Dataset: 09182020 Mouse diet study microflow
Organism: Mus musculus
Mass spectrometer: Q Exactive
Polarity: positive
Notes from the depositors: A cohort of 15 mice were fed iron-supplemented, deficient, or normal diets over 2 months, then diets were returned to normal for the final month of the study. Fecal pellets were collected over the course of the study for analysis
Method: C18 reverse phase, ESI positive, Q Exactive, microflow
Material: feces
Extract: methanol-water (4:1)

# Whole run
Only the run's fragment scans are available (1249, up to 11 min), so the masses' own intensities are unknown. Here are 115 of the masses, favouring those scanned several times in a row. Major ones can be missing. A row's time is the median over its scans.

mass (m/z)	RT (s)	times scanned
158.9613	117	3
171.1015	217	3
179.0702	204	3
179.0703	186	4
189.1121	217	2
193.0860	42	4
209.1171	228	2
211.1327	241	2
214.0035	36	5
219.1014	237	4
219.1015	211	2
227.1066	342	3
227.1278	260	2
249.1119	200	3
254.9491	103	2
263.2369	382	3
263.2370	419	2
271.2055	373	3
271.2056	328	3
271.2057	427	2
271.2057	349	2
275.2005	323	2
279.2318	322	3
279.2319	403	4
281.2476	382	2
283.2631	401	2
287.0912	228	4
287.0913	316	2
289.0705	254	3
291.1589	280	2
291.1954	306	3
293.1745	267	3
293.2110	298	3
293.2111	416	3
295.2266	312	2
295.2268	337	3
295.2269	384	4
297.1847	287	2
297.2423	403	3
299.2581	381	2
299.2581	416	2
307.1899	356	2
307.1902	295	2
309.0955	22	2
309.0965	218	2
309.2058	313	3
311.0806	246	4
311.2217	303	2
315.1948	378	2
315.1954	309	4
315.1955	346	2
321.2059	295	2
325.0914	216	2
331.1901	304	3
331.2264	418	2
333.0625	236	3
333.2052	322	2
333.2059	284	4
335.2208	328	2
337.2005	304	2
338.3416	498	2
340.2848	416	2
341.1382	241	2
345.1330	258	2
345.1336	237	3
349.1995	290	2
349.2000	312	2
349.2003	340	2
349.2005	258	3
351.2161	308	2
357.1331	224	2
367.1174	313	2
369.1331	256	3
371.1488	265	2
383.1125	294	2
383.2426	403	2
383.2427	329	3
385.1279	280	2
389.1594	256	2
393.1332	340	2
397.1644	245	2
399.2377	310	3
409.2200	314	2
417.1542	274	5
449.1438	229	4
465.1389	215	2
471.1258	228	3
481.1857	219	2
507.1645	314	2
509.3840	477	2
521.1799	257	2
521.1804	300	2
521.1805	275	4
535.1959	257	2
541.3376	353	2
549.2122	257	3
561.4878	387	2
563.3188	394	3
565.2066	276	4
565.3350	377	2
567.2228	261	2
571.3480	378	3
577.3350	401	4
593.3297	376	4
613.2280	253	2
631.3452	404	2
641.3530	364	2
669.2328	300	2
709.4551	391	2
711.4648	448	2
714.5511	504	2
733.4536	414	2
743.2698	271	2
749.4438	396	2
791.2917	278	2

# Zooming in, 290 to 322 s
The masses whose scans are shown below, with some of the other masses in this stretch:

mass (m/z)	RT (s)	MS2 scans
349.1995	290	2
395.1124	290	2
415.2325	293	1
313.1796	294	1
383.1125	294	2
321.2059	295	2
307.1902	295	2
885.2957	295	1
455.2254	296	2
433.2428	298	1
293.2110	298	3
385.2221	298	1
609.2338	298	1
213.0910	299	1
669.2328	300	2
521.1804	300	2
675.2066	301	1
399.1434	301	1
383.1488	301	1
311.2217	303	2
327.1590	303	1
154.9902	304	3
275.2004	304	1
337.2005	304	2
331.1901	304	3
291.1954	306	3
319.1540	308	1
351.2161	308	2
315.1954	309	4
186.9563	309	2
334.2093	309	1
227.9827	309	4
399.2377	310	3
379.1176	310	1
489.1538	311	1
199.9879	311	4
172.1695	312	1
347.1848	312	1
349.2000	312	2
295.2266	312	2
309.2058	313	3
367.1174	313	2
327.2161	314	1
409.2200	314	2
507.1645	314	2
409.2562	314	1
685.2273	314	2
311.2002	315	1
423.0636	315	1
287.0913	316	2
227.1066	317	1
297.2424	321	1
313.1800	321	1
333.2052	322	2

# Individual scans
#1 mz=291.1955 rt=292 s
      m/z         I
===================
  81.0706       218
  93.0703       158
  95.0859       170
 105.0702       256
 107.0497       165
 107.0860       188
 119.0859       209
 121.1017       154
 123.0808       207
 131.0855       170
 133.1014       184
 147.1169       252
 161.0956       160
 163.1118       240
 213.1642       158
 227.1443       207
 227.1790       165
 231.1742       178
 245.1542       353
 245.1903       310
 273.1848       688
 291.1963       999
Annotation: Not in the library, but it fragments like parthenolide (C=C1C(=O)OC2C1CCC(C)=CCCC1(C)OC21) offset by +42.0470 = +C3H6. Likely C18H26O3, observed as [M+H]+. The scaffold is a hypothesis.
Fragment ions:
m/z 81.0706 C6H9+
m/z 93.0703 C7H9+ (loss of C11H18O3)
m/z 95.0859 C7H11+ (loss of C11H16O3)
m/z 105.0702 C8H9+ (loss of C10H18O3)
m/z 107.0860 C8H11+ (loss of C10H16O3)
m/z 119.0859 C9H11+ (loss of C9H16O3)
m/z 121.1017 C9H13+ (loss of C9H14O3)
m/z 123.0808 C8H11O+ (loss of C10H16O2)
m/z 131.0855 C10H11+ (loss of C8H16O3)
m/z 133.1014 C10H13+ (loss of C8H14O3)
m/z 147.1169 C11H15+ (loss of C7H12O3)
m/z 161.0956 C11H13O+ (loss of C7H14O2)
m/z 163.1118 C11H15O+ (loss of C7H12O2)
m/z 213.1642 C16H21+ (loss of C2H6O3)
m/z 227.1790 C17H23+ (loss of CH2O2 + H2O)
m/z 231.1742 C16H23O+ (loss of C2H4O2)
m/z 245.1542 C16H21O2+ (loss of C2H6O)
m/z 245.1903 C17H25O+ (loss of CH2O2)
m/z 273.1848 C18H25O2+ (loss of H2O)
m/z 291.1963 precursor

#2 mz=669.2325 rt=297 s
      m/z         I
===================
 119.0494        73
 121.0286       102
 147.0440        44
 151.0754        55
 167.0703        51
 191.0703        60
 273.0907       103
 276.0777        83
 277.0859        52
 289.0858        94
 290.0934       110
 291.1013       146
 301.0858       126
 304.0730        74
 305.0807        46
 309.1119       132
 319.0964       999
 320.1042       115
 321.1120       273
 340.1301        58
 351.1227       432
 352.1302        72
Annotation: Best ion formula, uncertain: C38H37O11+.
Fragment ions:
m/z 119.0494 C8H7O+
m/z 121.0286 C7H5O2+
m/z 147.0440 C9H7O2+
m/z 151.0754 C9H11O2+
m/z 167.0703 C9H11O3+
m/z 191.0703 C11H11O3+
m/z 273.0907 C19H13O2+
m/z 277.0859 C18H13O3+
m/z 289.0858 C19H13O3+
m/z 290.0934 C19H14O3+•
m/z 291.1013 C19H15O3+
m/z 301.0858 C20H13O3+
m/z 305.0807 C19H13O4+
m/z 309.1119 C19H17O4+
m/z 319.0964 C20H15O4+
m/z 320.1042 C20H16O4+•
m/z 321.1120 C20H17O4+
m/z 351.1227 C21H19O5+

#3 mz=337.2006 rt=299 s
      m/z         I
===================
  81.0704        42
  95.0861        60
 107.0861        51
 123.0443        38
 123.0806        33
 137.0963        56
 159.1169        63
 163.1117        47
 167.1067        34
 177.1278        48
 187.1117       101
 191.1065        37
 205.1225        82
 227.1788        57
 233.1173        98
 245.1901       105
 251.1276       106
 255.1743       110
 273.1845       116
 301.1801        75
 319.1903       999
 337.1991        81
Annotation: Ion C19H29O5+, likely [M+H]+ of C19H28O5; structure open.
Fragment ions:
m/z 81.0704 C6H9+
m/z 95.0861 C7H11+
m/z 107.0861 C8H11+
m/z 137.0963 C9H13O+
m/z 159.1169 C12H15+ (loss of C7H14O5)
m/z 163.1117 C11H15O+ (loss of C8H14O4)
m/z 177.1278 C12H17O+ (loss of C7H12O4)
m/z 187.1117 C13H15O+ (loss of C6H14O4)
m/z 205.1225 C13H17O2+ (loss of C6H12O3)
m/z 233.1173 C14H17O3+ (loss of C5H12O2)
m/z 245.1901 C17H25O+ (loss of C2H4O4)
m/z 251.1276 C14H19O4+ (loss of C5H10O)
m/z 255.1743 C18H23O+
m/z 273.1845 C18H25O2+ (loss of CH2O2 + H2O)
m/z 301.1801 C19H25O3+ (loss of 2 H2O)
m/z 319.1903 C19H27O4+ (loss of H2O)
m/z 337.1991 precursor

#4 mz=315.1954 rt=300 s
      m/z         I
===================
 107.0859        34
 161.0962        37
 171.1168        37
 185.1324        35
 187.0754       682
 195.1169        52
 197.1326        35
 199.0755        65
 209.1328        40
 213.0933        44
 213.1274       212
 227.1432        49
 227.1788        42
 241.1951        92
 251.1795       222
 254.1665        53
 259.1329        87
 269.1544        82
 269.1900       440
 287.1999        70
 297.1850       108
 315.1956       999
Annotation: The ion is C20H27O3+.
Fragment ions:
m/z 107.0859 C8H11+
m/z 161.0962 C11H13O+ (loss of C9H14O2)
m/z 171.1168 C13H15+ (loss of C7H12O3)
m/z 185.1324 C14H17+ (loss of C6H10O3)
m/z 187.0754 C12H11O2+ (loss of C8H16O)
m/z 195.1169 C15H15+ (loss of C5H12O3)
m/z 197.1326 C15H17+ (loss of C5H10O3)
m/z 199.0755 C13H11O2+ (loss of C7H16O)
m/z 209.1328 C16H17+ (loss of C4H10O3)
m/z 213.1274 C15H17O+ (loss of C5H10O2)
m/z 227.1432 C16H19O+ (loss of C4H8O2)
m/z 241.1951 C18H25+ (loss of C2H2O3)
m/z 251.1795 C19H23+ (loss of CH2O2 + H2O)
m/z 259.1329 C16H19O3+ (loss of C4H8)
m/z 269.1544 C18H21O2+ (loss of C2H6O)
m/z 269.1900 C19H25O+ (loss of CH2O2)
m/z 297.1850 C20H25O2+ (loss of H2O)
m/z 315.1956 precursor

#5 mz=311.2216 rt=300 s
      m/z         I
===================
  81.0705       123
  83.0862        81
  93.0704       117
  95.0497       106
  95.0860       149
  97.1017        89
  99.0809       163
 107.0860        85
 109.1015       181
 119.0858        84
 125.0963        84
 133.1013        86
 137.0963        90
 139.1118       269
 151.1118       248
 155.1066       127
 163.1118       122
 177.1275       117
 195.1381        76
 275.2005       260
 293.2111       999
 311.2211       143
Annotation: The ion is C18H31O4+.
Fragment ions:
m/z 81.0705 C6H9+
m/z 83.0862 C6H11+
m/z 93.0704 C7H9+
m/z 95.0497 C6H7O+
m/z 95.0860 C7H11+
m/z 97.1017 C7H13+
m/z 99.0809 C6H11O+
m/z 107.0860 C8H11+
m/z 109.1015 C8H13+
m/z 119.0858 C9H11+ (loss of C9H20O4)
m/z 125.0963 C8H13O+ (loss of C10H18O3)
m/z 133.1013 C10H13+ (loss of C8H18O4)
m/z 137.0963 C9H13O+ (loss of C9H18O3)
m/z 139.1118 C9H15O+ (loss of C9H16O3)
m/z 151.1118 C10H15O+ (loss of C8H16O3)
m/z 155.1066 C9H15O2+ (loss of C9H16O2)
m/z 163.1118 C11H15O+ (loss of C7H16O3)
m/z 177.1275 C12H17O+ (loss of C6H14O3)
m/z 195.1381 C12H19O2+ (loss of C6H12O2)
m/z 275.2005 C18H27O2+ (loss of 2 H2O)
m/z 293.2111 C18H29O3+ (loss of H2O)
m/z 311.2211 precursor

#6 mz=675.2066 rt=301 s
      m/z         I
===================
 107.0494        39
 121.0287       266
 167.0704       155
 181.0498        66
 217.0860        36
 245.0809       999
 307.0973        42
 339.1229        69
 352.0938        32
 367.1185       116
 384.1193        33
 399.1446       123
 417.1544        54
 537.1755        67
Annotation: Best ion formula, uncertain: C36H35O13+.
Fragment ions:
m/z 121.0287 C7H5O2+
m/z 167.0704 C9H11O3+
m/z 181.0498 C9H9O4+
m/z 245.0809 C14H13O4+
m/z 307.0973 C19H15O4+
m/z 339.1229 C20H19O5+
m/z 367.1185 C21H19O6+
m/z 399.1446 C22H23O7+
m/z 417.1544 C22H25O8+
m/z 537.1755 C29H29O10+ (loss of C7H6O3)

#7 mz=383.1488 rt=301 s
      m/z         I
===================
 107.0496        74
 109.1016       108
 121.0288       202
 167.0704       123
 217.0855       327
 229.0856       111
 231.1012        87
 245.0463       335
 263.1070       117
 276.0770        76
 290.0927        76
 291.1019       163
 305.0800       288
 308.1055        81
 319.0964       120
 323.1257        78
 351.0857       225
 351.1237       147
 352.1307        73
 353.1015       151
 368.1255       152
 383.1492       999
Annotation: The ion is C22H23O6+.
Fragment ions:
m/z 107.0496 C7H7O+
m/z 109.1016 C8H13+
m/z 121.0288 C7H5O2+
m/z 167.0704 C9H11O3+
m/z 217.0855 C13H13O3+ (loss of C9H10O3)
m/z 229.0856 C14H13O3+ (loss of C8H10O3)
m/z 231.1012 C14H15O3+ (loss of C8H8O3)
m/z 263.1070 C18H15O2+ (loss of C4H8O4)
m/z 291.1019 C19H15O3+ (loss of C3H8O3)
m/z 308.1055 C19H16O4+•
m/z 319.0964 C20H15O4+
m/z 351.1237 C21H19O5+ (loss of CH4O)
m/z 352.1307 C21H20O5+•
m/z 368.1255 C21H20O6+•
m/z 383.1492 precursor

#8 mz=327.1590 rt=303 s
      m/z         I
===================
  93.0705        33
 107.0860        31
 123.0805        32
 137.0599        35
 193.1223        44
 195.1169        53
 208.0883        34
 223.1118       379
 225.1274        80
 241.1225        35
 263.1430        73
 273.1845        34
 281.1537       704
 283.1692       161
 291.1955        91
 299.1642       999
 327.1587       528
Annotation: The ion is C20H23O4+.
Fragment ions:
m/z 193.1223 C12H17O2+ (loss of C8H6O2)
m/z 195.1169 C15H15+ (loss of C5H8O4)
m/z 223.1118 C16H15O+ (loss of C4H8O3)
m/z 225.1274 C16H17O+ (loss of C4H6O3)
m/z 263.1430 C19H19O+ (loss of CH2O2 + H2O)
m/z 281.1537 C19H21O2+ (loss of CH2O2)
m/z 283.1692 C19H23O2+ (loss of CO2)
m/z 299.1642 C19H23O3+ (loss of CO)
m/z 327.1587 precursor

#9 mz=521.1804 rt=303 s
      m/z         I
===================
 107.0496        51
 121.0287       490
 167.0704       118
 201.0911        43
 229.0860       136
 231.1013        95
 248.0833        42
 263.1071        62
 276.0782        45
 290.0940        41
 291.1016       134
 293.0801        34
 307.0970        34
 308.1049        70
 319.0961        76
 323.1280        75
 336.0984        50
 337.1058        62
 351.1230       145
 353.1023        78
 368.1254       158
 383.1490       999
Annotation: Ion C29H29O9+, likely [M+H]+ of C29H28O9; structure open.
Fragment ions:
m/z 107.0496 C7H7O+
m/z 121.0287 C7H5O2+
m/z 167.0704 C9H11O3+
m/z 201.0911 C13H13O2+
m/z 229.0860 C14H13O3+
m/z 231.1013 C14H15O3+
m/z 263.1071 C18H15O2+
m/z 291.1016 C19H15O3+
m/z 323.1280 C20H19O4+ (loss of C9H10O5)
m/z 351.1230 C21H19O5+ (loss of C8H10O4)
m/z 353.1023 C20H17O6+ (loss of C9H12O3)
m/z 368.1254 C21H20O6+•
m/z 383.1490 C22H23O6+ (loss of C7H6O3)

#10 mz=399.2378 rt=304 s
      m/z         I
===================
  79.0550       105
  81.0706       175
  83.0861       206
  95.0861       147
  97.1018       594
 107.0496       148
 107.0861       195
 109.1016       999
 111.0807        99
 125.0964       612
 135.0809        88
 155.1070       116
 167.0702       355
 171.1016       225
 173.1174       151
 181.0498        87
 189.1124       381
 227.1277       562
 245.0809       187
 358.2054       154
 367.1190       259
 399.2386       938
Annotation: Ion C21H35O7+, likely [M+H]+ of C21H34O7; structure open.
Fragment ions:
m/z 79.0550 C6H7+
m/z 81.0706 C6H9+
m/z 83.0861 C6H11+
m/z 95.0861 C7H11+
m/z 97.1018 C7H13+
m/z 107.0496 C7H7O+
m/z 107.0861 C8H11+
m/z 109.1016 C8H13+
m/z 111.0807 C7H11O+
m/z 125.0964 C8H13O+
m/z 135.0809 C9H11O+
m/z 155.1070 C9H15O2+
m/z 167.0702 C9H11O3+
m/z 171.1016 C9H15O3+
m/z 173.1174 C9H17O3+
m/z 181.0498 C9H9O4+
m/z 189.1124 C9H17O4+
m/z 227.1277 C12H19O4+ (loss of C9H16O3)
m/z 399.2386 precursor

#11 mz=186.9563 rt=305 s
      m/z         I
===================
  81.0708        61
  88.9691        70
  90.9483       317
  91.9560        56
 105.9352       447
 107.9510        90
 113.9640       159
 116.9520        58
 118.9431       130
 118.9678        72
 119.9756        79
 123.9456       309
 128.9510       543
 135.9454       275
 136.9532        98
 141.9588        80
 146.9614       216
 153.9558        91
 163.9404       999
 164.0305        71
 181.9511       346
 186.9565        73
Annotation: Likely inorganic or metal-containing ion.

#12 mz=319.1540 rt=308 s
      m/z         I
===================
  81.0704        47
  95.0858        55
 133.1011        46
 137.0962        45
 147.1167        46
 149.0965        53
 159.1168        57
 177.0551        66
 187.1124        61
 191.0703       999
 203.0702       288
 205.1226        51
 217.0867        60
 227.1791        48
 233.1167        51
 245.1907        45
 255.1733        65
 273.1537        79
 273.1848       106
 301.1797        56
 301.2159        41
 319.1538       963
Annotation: Ion C18H23O5+, likely [M+H]+ of C18H22O5; structure open.
Fragment ions:
m/z 81.0704 C6H9+
m/z 95.0858 C7H11+
m/z 133.1011 C10H13+ (loss of C8H10O5)
m/z 137.0962 C9H13O+ (loss of C9H10O4)
m/z 147.1167 C11H15+ (loss of C7H8O5)
m/z 149.0965 C10H13O+ (loss of C8H10O4)
m/z 159.1168 C12H15+ (loss of C6H8O5)
m/z 177.0551 C10H9O3+ (loss of C8H14O2)
m/z 187.1124 C13H15O+ (loss of C5H8O4)
m/z 191.0703 C11H11O3+ (loss of C7H12O2)
m/z 203.0702 C12H11O3+ (loss of C6H12O2)
m/z 205.1226 C13H17O2+ (loss of C5H6O3)
m/z 217.0867 C13H13O3+ (loss of C5H10O2)
m/z 319.1538 precursor

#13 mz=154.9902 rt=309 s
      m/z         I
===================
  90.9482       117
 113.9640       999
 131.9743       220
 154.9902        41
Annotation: Likely inorganic or metal-containing ion.

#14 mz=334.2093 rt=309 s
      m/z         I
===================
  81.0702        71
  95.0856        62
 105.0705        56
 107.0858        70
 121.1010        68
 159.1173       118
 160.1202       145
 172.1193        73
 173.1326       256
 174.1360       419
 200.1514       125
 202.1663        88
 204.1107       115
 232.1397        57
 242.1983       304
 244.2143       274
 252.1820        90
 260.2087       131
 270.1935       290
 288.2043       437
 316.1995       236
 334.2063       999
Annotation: Neutral losses: H2O to 316.1995, CH2O2 to 288.2043, CH2O2 + H2O to 270.1935, C2H2O3 to 260.2087. Low-mass fragments fit 172.1193 C6H14N5O+, 121.1010 C9H13+, 107.0858 C8H11+, 105.0705 C8H9+, 95.0856 C7H11+, 81.0702 C6H9+. No formula scored well. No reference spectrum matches.

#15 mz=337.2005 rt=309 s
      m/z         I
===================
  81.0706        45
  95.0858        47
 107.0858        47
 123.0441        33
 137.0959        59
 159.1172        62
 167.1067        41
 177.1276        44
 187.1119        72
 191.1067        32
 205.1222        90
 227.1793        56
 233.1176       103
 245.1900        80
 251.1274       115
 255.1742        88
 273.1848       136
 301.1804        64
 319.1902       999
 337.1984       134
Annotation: Ion C19H29O5+, likely [M+H]+ of C19H28O5; structure open.
Fragment ions:
m/z 81.0706 C6H9+
m/z 95.0858 C7H11+
m/z 107.0858 C8H11+
m/z 137.0959 C9H13O+
m/z 159.1172 C12H15+ (loss of C7H14O5)
m/z 167.1067 C10H15O2+ (loss of C9H14O3)
m/z 177.1276 C12H17O+ (loss of C7H12O4)
m/z 187.1119 C13H15O+ (loss of C6H14O4)
m/z 205.1222 C13H17O2+ (loss of C6H12O3)
m/z 227.1793 C17H23+ (loss of C2H6O5)
m/z 233.1176 C14H17O3+ (loss of C5H12O2)
m/z 245.1900 C17H25O+ (loss of C2H4O4)
m/z 251.1274 C14H19O4+ (loss of C5H10O)
m/z 255.1742 C18H23O+
m/z 273.1848 C18H25O2+ (loss of CH2O2 + H2O)
m/z 301.1804 C19H25O3+ (loss of 2 H2O)
m/z 319.1902 C19H27O4+ (loss of H2O)
m/z 337.1984 precursor

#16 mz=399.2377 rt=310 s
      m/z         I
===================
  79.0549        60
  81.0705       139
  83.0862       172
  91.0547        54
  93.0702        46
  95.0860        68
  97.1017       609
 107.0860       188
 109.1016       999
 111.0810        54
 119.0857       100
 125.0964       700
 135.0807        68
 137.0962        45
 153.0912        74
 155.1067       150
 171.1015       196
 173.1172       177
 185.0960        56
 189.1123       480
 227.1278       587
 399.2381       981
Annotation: Ion C21H35O7+, likely [M+H]+ of C21H34O7; structure open.
Fragment ions:
m/z 79.0549 C6H7+
m/z 81.0705 C6H9+
m/z 83.0862 C6H11+
m/z 91.0547 C7H7+
m/z 93.0702 C7H9+
m/z 95.0860 C7H11+
m/z 97.1017 C7H13+
m/z 107.0860 C8H11+
m/z 109.1016 C8H13+
m/z 111.0810 C7H11O+
m/z 119.0857 C9H11+
m/z 125.0964 C8H13O+
m/z 135.0807 C9H11O+
m/z 137.0962 C9H13O+
m/z 153.0912 C9H13O2+
m/z 155.1067 C9H15O2+
m/z 171.1015 C9H15O3+
m/z 173.1172 C9H17O3+
m/z 185.0960 C13H13O+
m/z 189.1123 C9H17O4+
m/z 227.1278 C12H19O4+ (loss of C9H16O3)
m/z 399.2381 precursor

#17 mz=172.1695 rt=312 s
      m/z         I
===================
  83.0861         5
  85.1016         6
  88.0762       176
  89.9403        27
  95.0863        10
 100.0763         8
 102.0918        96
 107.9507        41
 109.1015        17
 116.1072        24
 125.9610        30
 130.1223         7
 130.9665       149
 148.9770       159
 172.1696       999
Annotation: Ion C10H22NO+, likely [M+H]+ of C10H21NO; structure open.

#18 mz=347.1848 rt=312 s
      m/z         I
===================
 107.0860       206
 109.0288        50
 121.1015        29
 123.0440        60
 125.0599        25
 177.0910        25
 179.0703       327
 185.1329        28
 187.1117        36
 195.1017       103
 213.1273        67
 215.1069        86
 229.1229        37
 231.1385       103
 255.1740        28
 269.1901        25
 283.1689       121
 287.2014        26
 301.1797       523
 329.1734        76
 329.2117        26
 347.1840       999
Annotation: Ion C20H27O5+, likely [M+H]+ of C20H26O5; structure open.
Fragment ions:
m/z 107.0860 C8H11+
m/z 109.0288 C6H5O2+
m/z 121.1015 C9H13+
m/z 123.0440 C7H7O2+
m/z 125.0599 C7H9O2+
m/z 177.0910 C11H13O2+ (loss of C9H14O3)
m/z 179.0703 C10H11O3+ (loss of C10H16O2)
m/z 185.1329 C14H17+ (loss of C6H10O5)
m/z 187.1117 C13H15O+ (loss of C7H12O4)
m/z 195.1017 C11H15O3+ (loss of C9H12O2)
m/z 213.1273 C15H17O+ (loss of C5H10O4)
m/z 215.1069 C14H15O2+ (loss of C6H12O3)
m/z 229.1229 C15H17O2+ (loss of C5H10O3)
m/z 231.1385 C15H19O2+ (loss of C5H8O3)
m/z 255.1740 C18H23O+ (loss of C2H4O4)
m/z 269.1901 C19H25O+ (loss of CH2O4)
m/z 301.1797 C19H25O3+ (loss of CH2O2)
m/z 347.1840 precursor

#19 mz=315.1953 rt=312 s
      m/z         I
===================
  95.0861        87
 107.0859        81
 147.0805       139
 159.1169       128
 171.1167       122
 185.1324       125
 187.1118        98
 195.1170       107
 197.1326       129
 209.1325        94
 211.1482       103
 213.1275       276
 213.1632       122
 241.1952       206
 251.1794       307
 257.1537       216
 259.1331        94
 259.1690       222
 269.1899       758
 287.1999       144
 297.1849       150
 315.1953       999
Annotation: The ion is C20H27O3+. Class: Prenol lipids.
Fragment ions:
m/z 95.0861 C7H11+
m/z 107.0859 C8H11+
m/z 147.0805 C10H11O+ (loss of C10H16O2)
m/z 159.1169 C12H15+ (loss of C8H12O3)
m/z 171.1167 C13H15+ (loss of C7H12O3)
m/z 185.1324 C14H17+ (loss of C6H10O3)
m/z 187.1118 C13H15O+ (loss of C7H12O2)
m/z 195.1170 C15H15+ (loss of C5H12O3)
m/z 197.1326 C15H17+ (loss of C5H10O3)
m/z 209.1325 C16H17+ (loss of C4H10O3)
m/z 211.1482 C16H19+ (loss of C4H8O3)
m/z 213.1275 C15H17O+ (loss of C5H10O2)
m/z 241.1952 C18H25+ (loss of C2H2O3)
m/z 251.1794 C19H23+ (loss of CH2O2 + H2O)
m/z 257.1537 C17H21O2+ (loss of C3H6O)
m/z 259.1331 C16H19O3+ (loss of C4H8)
m/z 259.1690 C17H23O2+ (loss of C3H4O)
m/z 269.1899 C19H25O+ (loss of CH2O2)
m/z 297.1849 C20H25O2+ (loss of H2O)
m/z 315.1953 precursor

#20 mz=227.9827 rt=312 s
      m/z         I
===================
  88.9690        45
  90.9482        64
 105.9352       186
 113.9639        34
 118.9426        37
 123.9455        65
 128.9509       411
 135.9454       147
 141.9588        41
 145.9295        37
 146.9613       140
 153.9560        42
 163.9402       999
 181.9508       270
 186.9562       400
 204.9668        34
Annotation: Likely inorganic or metal-containing ion.

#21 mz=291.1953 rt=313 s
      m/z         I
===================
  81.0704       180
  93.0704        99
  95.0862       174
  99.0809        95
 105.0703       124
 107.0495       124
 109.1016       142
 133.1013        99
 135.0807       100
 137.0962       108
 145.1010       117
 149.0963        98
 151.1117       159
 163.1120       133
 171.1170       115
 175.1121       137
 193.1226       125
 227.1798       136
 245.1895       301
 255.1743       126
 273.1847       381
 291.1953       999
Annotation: The ion is C18H27O3+.
Fragment ions:
m/z 81.0704 C6H9+
m/z 93.0704 C7H9+ (loss of C11H18O3)
m/z 95.0862 C7H11+ (loss of C11H16O3)
m/z 99.0809 C6H11O+ (loss of C12H16O2)
m/z 105.0703 C8H9+ (loss of C10H18O3)
m/z 107.0495 C7H7O+ (loss of C11H20O2)
m/z 109.1016 C8H13+ (loss of C10H14O3)
m/z 133.1013 C10H13+ (loss of C8H14O3)
m/z 135.0807 C9H11O+ (loss of C9H16O2)
m/z 137.0962 C9H13O+ (loss of C9H14O2)
m/z 145.1010 C11H13+ (loss of C7H14O3)
m/z 149.0963 C10H13O+ (loss of C8H14O2)
m/z 151.1117 C10H15O+ (loss of C8H12O2)
m/z 163.1120 C11H15O+ (loss of C7H12O2)
m/z 171.1170 C13H15+ (loss of C5H12O3)
m/z 175.1121 C12H15O+ (loss of C6H12O2)
m/z 193.1226 C12H17O2+ (loss of C6H10O)
m/z 227.1798 C17H23+ (loss of CH2O2 + H2O)
m/z 255.1743 C18H23O+ (loss of 2 H2O)
m/z 273.1847 C18H25O2+ (loss of H2O)
m/z 291.1953 precursor

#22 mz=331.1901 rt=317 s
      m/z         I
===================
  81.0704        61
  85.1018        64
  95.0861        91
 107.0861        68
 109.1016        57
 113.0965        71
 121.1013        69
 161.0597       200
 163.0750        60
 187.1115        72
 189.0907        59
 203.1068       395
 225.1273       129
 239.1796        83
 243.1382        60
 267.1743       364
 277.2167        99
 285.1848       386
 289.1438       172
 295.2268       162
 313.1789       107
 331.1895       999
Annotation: The ion is C20H27O4+. Class: Prenol lipids.
Fragment ions:
m/z 81.0704 C6H9+
m/z 85.1018 C6H13+
m/z 95.0861 C7H11+
m/z 107.0861 C8H11+
m/z 109.1016 C8H13+
m/z 113.0965 C7H13O+
m/z 121.1013 C9H13+
m/z 161.0597 C10H9O2+ (loss of C10H18O2)
m/z 163.0750 C10H11O2+ (loss of C10H16O2)
m/z 187.1115 C13H15O+ (loss of C7H12O3)
m/z 189.0907 C12H13O2+ (loss of C8H14O2)
m/z 203.1068 C13H15O2+ (loss of C7H12O2)
m/z 225.1273 C16H17O+ (loss of C4H10O3)
m/z 239.1796 C18H23+ (loss of C2H4O4)
m/z 243.1382 C16H19O2+ (loss of C4H8O2)
m/z 267.1743 C19H23O+ (loss of CH2O2 + H2O)
m/z 285.1848 C19H25O2+ (loss of CH2O2)
m/z 289.1438 C17H21O4+ (loss of C3H6)
m/z 331.1895 precursor

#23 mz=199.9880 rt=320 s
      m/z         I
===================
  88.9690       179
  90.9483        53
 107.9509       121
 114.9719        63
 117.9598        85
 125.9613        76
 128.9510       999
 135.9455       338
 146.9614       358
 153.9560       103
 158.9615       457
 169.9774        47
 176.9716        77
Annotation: Likely inorganic or metal-containing ion.

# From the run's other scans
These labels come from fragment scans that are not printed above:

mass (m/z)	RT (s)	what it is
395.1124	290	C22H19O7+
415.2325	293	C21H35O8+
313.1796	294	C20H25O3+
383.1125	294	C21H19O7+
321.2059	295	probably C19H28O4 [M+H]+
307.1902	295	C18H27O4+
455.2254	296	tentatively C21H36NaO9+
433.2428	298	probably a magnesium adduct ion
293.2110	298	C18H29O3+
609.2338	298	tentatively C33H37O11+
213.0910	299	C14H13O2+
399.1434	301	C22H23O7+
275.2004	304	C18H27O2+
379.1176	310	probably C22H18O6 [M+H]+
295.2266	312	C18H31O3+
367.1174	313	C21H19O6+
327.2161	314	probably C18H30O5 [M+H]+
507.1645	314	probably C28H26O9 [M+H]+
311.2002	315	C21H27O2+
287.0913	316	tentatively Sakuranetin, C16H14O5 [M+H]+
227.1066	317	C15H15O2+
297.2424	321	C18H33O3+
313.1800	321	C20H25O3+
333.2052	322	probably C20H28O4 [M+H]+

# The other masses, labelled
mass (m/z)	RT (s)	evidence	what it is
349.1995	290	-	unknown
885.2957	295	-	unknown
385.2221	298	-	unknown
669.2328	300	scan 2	tentatively C38H37O11+
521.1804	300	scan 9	probably C29H28O9 [M+H]+
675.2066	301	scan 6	tentatively C36H35O13+
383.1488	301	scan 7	C22H23O6+
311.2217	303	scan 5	C18H31O4+
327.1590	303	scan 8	C20H23O4+
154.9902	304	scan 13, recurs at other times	probably an inorganic or metal-containing ion (perhaps background, or a peak's tail)
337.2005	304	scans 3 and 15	probably C19H28O5 [M+H]+
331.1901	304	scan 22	C20H27O4+
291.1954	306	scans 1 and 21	probably C18H26O3 [M+H]+
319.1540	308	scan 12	probably C18H22O5 [M+H]+
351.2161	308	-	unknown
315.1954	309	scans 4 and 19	C20H27O3+
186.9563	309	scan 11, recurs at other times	probably an inorganic or metal-containing ion (perhaps background, or a peak's tail)
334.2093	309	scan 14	unknown
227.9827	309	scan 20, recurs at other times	probably an inorganic or metal-containing ion (perhaps background, or a peak's tail)
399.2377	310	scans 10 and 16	probably C21H34O7 [M+H]+
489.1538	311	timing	probably [M+H-H2O]+ of the molecule that gives 507.1645 (C28H26O9)
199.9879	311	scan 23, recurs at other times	probably an inorganic or metal-containing ion (perhaps background, or a peak's tail)
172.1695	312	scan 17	probably C10H21NO [M+H]+
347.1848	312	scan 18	probably C20H26O5 [M+H]+
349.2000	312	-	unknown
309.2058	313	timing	probably [M+H-H2O]+ of the molecule that gives 327.2161 (C18H30O5)
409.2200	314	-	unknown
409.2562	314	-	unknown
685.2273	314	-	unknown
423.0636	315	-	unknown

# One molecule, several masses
- At 314 s, 2 masses probably come from one molecule, C18H30O5: 327.2161 [M+H]+ and 309.2058 [M+H-H2O]+.
- At 314 s, 2 masses probably come from one molecule, C28H26O9: 507.1645 [M+H]+ and 489.1538 [M+H-H2O]+.